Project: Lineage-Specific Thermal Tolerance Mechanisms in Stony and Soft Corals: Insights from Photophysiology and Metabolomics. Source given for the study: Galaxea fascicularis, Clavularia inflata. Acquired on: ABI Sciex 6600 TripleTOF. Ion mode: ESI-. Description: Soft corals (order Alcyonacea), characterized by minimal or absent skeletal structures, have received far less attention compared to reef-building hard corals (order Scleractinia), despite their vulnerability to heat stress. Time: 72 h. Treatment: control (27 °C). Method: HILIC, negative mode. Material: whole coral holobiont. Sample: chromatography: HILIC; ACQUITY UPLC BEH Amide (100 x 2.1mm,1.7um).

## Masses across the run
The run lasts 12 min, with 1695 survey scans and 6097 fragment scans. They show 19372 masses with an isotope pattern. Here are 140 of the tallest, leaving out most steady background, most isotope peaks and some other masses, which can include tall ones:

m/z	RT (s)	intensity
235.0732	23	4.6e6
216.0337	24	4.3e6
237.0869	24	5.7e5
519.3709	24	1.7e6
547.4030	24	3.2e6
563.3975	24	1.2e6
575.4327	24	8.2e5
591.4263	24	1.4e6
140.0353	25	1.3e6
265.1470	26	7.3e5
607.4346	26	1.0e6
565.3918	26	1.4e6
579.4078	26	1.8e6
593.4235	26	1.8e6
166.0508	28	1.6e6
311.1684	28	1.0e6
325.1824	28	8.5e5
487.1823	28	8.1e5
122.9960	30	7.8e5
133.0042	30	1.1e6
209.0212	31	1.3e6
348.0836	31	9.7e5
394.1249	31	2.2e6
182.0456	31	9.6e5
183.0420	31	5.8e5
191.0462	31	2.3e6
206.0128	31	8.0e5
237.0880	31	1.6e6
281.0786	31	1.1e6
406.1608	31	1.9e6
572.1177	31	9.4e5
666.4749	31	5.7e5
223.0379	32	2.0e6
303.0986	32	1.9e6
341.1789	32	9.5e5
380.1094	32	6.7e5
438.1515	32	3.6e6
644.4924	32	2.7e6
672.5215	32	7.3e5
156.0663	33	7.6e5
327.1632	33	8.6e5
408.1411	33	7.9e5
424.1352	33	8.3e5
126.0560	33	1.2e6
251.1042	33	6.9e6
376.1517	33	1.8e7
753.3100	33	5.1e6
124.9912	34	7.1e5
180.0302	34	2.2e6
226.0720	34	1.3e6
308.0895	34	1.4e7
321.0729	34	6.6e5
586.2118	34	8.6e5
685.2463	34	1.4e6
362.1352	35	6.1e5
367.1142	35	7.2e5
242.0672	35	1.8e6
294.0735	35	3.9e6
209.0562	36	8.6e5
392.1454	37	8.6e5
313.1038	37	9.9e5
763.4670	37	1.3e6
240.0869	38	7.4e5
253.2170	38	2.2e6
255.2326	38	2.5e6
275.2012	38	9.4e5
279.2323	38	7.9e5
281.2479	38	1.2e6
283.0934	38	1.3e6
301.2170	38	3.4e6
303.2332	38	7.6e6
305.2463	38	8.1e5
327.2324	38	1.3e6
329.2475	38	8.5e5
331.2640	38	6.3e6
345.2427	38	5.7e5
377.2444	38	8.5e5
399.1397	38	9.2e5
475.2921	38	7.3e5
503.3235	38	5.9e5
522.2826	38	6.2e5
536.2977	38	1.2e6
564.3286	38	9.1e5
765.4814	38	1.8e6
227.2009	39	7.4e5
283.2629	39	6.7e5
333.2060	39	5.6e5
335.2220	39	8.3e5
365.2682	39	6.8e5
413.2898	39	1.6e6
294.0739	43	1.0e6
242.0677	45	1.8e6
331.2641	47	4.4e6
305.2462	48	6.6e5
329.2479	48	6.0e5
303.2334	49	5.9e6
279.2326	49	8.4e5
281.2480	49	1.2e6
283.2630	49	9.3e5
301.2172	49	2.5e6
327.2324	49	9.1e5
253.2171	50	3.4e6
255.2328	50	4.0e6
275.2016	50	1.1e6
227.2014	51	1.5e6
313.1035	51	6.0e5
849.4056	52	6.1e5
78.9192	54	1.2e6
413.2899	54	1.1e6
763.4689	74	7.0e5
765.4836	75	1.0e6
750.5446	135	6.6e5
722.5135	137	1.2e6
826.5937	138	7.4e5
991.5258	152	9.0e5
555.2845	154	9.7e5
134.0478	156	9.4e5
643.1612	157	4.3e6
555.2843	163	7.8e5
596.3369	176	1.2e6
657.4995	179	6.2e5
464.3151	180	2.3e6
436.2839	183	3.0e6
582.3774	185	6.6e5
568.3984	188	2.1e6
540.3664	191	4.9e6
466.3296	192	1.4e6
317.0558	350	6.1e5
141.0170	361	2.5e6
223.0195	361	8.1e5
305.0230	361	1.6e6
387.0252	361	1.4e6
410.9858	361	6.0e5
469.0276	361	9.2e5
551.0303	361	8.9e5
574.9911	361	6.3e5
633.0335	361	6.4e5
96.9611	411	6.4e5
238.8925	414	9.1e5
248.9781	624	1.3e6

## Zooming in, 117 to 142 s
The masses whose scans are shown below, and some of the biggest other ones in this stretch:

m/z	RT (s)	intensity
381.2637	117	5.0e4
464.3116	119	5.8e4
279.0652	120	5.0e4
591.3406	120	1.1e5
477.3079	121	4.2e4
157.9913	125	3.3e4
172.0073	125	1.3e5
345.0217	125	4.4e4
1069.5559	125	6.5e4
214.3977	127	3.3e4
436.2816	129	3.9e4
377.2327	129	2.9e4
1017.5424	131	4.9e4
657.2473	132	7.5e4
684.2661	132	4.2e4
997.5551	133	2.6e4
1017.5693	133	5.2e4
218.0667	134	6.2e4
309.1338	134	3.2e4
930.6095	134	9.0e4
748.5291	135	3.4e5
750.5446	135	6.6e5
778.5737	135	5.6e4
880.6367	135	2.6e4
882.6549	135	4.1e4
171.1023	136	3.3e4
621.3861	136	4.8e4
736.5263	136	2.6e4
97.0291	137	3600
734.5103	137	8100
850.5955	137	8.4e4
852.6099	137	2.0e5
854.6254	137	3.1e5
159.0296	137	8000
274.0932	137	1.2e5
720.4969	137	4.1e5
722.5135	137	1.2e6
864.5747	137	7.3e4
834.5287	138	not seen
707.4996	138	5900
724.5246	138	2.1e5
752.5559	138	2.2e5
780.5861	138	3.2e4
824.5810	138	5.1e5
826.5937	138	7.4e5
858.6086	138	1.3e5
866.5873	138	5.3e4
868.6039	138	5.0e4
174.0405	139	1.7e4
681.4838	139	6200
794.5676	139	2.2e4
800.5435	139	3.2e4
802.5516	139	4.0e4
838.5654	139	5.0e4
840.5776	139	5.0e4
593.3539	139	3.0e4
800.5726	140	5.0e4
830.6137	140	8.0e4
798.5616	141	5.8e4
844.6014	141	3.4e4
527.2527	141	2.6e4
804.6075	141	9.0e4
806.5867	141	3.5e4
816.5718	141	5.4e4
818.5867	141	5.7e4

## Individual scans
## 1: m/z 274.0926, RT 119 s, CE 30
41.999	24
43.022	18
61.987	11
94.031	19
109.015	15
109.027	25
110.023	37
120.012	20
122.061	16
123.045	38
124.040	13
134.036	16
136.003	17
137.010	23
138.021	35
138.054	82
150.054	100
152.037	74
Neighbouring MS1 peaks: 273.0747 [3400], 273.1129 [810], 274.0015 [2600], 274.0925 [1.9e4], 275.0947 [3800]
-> Losses from the precursor: C6H12O6 to 94.031. Candidate ion formulas, none certain: C11H16NO7-, score 0.74. Under C11H16NO7-: fragment formulas: 152.037 C7H6NO3-, 150.054 C8H8NO2-, 138.054 C7H8NO2-.

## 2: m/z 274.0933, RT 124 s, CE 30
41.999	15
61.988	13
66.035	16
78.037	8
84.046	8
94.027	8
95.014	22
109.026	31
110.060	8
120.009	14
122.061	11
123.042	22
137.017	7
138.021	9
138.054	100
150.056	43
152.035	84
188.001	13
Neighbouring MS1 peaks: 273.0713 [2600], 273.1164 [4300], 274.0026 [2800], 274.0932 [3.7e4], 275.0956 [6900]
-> Low-mass fragments fit 84.046 C4H6NO-, 66.035 C4H4N-.

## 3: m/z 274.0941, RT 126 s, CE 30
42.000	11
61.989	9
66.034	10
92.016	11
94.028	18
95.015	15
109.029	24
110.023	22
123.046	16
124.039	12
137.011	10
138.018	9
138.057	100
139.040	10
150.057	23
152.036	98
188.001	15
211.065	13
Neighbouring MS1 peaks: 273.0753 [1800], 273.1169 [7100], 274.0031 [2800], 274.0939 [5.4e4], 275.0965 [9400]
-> Candidate ion formulas, none certain: C11H16NO7-, score 0.31; C8H20NO7S-, score 0.12.

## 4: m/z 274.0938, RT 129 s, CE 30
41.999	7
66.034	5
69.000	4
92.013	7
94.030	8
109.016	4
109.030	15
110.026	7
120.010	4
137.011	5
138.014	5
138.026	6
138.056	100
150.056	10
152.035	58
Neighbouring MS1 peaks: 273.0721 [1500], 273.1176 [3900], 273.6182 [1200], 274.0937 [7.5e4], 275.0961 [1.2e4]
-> Candidate ion formulas, none certain: C11H16NO7-, score 0.59; C8H20NO7S-, score 0.20. If right, neutral C11H17NO7, [M-H]-.

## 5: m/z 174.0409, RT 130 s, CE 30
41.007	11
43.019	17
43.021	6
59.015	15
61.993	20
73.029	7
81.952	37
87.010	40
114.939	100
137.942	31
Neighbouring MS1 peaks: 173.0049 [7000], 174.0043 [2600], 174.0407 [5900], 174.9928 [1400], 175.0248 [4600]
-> Best ion formula, uncertain: C6H8NO5-. This scan alone may not settle the call. Much of the strong signal is not assigned to this ion.

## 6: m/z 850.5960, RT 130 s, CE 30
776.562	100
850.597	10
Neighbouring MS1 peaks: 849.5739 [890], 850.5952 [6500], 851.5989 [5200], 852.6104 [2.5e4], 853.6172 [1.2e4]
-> Best ion formula, uncertain: C48H85NO9P-.

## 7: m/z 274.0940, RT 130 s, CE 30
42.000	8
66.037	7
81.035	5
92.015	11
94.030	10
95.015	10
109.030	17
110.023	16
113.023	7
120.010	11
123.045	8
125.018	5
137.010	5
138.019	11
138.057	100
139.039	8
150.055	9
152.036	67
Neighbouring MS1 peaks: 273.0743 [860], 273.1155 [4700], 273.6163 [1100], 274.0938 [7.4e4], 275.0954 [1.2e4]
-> Losses from the precursor: C6H12O6 to 94.030. Low-mass fragments fit 66.037 C4H4N-. Candidate ion formulas, none certain: C11H16NO7-, score 0.34; C8H20NO7S-, score 0.08.

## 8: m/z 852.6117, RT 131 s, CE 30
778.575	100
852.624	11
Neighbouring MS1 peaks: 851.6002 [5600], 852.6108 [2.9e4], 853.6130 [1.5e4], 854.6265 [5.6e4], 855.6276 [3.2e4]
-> Likely the lipid PC O-38:5 (C46H84NO7P, [M+CH3COO]-).

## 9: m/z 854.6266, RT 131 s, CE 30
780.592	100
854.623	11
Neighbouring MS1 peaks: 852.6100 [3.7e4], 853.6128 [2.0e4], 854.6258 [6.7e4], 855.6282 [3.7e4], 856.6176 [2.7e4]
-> Best ion formula, uncertain: C48H89NO9P-.

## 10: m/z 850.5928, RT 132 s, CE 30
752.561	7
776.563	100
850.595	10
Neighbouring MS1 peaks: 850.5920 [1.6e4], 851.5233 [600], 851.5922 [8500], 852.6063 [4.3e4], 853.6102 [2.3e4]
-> Ion formula C48H85NO9P-; adduct and structure open. This scan alone may not settle the call.

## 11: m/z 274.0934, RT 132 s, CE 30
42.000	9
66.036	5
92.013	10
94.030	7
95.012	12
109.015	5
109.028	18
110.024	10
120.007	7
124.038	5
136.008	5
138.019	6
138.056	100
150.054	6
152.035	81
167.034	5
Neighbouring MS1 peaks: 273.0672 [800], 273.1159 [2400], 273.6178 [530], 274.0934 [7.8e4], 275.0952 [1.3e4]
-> Low-mass fragments fit 66.036 C4H4N-. Candidate ion formulas, none certain: C11H16NO7-, score 0.79. If right, neutral C11H17NO7, [M-H]-.

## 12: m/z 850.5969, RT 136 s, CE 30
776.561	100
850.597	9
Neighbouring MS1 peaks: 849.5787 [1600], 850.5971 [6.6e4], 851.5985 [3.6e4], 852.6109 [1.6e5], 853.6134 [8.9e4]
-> [M+CH3COO]- of PC O-38:6, C46H82NO7P.

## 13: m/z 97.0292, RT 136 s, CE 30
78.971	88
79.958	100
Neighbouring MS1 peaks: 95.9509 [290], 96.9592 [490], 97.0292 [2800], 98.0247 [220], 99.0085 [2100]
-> Best ion formula, uncertain: C5H5O2-. Possibly formed in the source. Much of the strong signal is not assigned to this ion.

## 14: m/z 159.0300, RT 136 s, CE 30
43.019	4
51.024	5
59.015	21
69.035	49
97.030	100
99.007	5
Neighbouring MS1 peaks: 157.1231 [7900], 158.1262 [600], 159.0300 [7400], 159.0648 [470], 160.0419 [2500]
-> Ion C6H7O5-, likely [M-H]- of C6H8O5; structure open.
Possible structures for C6H8O5 [M-H]- (probability): 10% 2-(3-hydroxy-5-oxooxolan-2-yl)acetic acid, O=C(O)CC1OC(=O)CC1O | 90% other

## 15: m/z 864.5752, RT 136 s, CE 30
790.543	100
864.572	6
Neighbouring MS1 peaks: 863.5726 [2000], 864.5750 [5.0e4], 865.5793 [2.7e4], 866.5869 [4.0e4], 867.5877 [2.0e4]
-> Ion formula C48H83NO10P-; adduct and structure open.

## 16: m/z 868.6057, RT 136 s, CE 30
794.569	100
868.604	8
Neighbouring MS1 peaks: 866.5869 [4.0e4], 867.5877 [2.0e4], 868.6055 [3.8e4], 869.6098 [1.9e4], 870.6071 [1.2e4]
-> Best ion formula, uncertain: C48H87NO10P-. Class: Glycerophospholipids.

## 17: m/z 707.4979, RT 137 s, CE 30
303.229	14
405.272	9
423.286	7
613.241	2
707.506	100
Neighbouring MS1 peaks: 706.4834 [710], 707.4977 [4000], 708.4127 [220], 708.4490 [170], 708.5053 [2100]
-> Tentatively the lipid PA O-38:5 (C41H73O7P, [M-H]-). This scan alone may not settle the call.

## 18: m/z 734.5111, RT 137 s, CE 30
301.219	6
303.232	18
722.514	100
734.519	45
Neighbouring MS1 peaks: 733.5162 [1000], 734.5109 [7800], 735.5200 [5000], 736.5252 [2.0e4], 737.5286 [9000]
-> Best ion formula, uncertain: C42H73NO7P-.

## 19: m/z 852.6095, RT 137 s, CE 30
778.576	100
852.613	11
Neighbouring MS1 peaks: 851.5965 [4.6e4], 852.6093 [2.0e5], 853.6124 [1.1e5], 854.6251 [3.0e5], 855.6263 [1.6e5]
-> Likely the lipid PC O-38:5 (C46H84NO7P, [M+CH3COO]-).

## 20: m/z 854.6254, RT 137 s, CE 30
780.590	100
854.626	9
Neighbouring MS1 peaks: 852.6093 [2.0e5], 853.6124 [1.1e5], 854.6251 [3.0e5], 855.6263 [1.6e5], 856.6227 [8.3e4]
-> Best ion formula, uncertain: C48H89NO9P-. Class: Glycerophospholipids.

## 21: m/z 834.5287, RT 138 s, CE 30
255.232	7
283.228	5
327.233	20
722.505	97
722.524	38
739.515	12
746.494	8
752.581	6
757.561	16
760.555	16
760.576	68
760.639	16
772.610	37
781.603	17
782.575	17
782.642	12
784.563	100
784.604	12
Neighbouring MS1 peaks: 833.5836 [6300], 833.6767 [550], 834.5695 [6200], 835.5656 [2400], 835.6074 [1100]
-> Best ion formula, uncertain: C44H78NNaO10P-. This ion alone may not settle the call.

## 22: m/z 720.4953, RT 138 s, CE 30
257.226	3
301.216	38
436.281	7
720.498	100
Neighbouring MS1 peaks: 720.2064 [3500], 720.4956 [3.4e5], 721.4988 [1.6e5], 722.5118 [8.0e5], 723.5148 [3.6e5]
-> Tentatively the lipid PE O-36:6 (C41H72NO7P, [M-H]-).

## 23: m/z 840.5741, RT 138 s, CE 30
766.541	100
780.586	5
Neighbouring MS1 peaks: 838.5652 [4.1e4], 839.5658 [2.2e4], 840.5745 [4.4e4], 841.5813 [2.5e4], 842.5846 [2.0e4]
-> Best ion formula, uncertain: C46H83NO10P-. This scan alone may not settle the call.

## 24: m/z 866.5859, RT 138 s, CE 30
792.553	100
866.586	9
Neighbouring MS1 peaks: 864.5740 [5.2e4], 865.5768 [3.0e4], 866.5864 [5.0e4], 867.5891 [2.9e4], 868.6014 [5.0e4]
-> Likely the lipid PC 38:6 (C46H80NO8P, [M+CH3COO]-). What was isolated is the M+2 isotope of that ion.

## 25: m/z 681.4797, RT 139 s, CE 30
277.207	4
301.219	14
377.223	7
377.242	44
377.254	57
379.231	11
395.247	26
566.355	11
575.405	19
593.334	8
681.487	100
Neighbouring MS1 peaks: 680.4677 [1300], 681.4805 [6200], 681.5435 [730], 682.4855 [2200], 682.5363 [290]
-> Best ion formula, uncertain: C39H70O7P-. This scan alone may not settle the call.

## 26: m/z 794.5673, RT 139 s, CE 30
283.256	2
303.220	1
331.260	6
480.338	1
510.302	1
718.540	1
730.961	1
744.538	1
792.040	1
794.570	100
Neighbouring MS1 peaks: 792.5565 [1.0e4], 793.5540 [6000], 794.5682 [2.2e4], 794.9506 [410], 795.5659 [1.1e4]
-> Comes out with scan 16, whose fragments include this mass, so it may be a piece broken off in the ion source. Going by this scan only: Ion C45H81NO8P-, likely [M-H]- of C45H82NO8P; structure open.

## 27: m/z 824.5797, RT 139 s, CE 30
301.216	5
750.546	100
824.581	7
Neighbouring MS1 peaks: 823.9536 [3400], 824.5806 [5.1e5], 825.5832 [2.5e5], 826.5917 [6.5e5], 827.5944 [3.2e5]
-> Tentatively the lipid PC O-36:5 (C44H80NO7P, [M+CH3COO]-).

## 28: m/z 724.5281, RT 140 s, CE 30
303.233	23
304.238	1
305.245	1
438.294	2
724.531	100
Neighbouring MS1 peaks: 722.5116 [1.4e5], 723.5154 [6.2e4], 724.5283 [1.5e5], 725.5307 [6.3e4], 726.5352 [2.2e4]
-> Ion C41H75NO7P-, likely [M-H]- of C41H76NO7P; structure open.

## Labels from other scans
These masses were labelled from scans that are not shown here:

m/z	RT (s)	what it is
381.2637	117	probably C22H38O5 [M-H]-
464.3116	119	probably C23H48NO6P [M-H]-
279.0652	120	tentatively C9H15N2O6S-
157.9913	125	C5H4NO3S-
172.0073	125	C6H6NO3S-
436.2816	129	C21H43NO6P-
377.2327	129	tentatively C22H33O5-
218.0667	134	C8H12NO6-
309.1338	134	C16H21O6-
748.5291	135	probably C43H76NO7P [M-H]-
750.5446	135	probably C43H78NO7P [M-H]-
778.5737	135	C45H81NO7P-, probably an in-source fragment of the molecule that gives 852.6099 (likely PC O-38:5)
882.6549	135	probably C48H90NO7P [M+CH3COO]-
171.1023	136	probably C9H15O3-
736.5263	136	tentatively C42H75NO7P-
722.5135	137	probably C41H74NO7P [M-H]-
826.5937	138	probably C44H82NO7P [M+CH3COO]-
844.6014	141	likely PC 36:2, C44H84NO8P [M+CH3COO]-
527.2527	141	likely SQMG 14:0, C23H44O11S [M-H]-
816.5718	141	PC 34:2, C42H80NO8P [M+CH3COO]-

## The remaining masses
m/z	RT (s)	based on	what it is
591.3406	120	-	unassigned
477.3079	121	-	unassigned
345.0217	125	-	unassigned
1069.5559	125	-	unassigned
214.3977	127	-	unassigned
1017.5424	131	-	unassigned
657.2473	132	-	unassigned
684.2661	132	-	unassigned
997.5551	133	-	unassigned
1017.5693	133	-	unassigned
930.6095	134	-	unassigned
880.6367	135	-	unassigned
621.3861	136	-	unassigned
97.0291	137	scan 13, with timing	C5H5O2-, probably an in-source fragment of the molecule that gives 159.0296 (C6H8O5)
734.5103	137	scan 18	tentatively C42H73NO7P-
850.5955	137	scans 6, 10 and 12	PC O-38:6, C46H82NO7P [M+CH3COO]-
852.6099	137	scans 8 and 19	likely PC O-38:5, C46H84NO7P [M+CH3COO]-
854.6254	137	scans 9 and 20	tentatively C48H89NO9P-
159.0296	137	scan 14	probably C6H8O5 [M-H]-
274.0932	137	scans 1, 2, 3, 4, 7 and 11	unassigned
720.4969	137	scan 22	tentatively PE O-36:6, C41H72NO7P [M-H]-
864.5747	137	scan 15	probably C48H83NO10P-
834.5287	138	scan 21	tentatively C44H78NNaO10P- (not in the survey scan, so doubtful)
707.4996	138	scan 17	tentatively PA O-38:5, C41H73O7P [M-H]-
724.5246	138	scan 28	probably C41H76NO7P [M-H]-
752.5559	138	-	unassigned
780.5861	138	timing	probably an in-source fragment of the molecule that gives 854.6254 (tentatively C48H89NO9P-)
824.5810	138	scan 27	tentatively PC O-36:5, C44H80NO7P [M+CH3COO]-
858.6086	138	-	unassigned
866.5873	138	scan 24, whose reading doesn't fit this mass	unassigned
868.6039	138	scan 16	tentatively C48H87NO10P-
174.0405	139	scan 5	tentatively C6H8NO5- (the spectrum may be mixed)
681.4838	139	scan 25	tentatively C39H70O7P-
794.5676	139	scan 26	probably C45H82NO8P [M-H]-
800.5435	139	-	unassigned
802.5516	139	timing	probably [M+Cl]- of the molecule that gives 826.5937 (C44H82NO7P)
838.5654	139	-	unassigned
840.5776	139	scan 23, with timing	probably [M+HCOO]- of the molecule that gives 794.5676 (C45H82NO8P)
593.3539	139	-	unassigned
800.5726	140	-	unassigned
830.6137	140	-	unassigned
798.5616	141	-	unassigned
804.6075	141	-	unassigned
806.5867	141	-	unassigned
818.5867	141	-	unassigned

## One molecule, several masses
- At 137 s, 2 masses probably come from one molecule, likely PC O-38:5 (C46H84NO7P): 852.6099 [M+CH3COO]- and 778.5737 fragment.
- At 137 s, 2 masses probably come from one molecule, C6H8O5: 159.0296 [M-H]- and 97.0291 fragment.
- At 138 s, 2 masses probably come from one molecule, C44H82NO7P: 826.5937 [M+CH3COO]- and 802.5516 [M+Cl]-.
- At 139 s, 2 masses probably come from one molecule, C45H82NO8P: 794.5676 [M-H]- and 840.5776 [M+HCOO]-.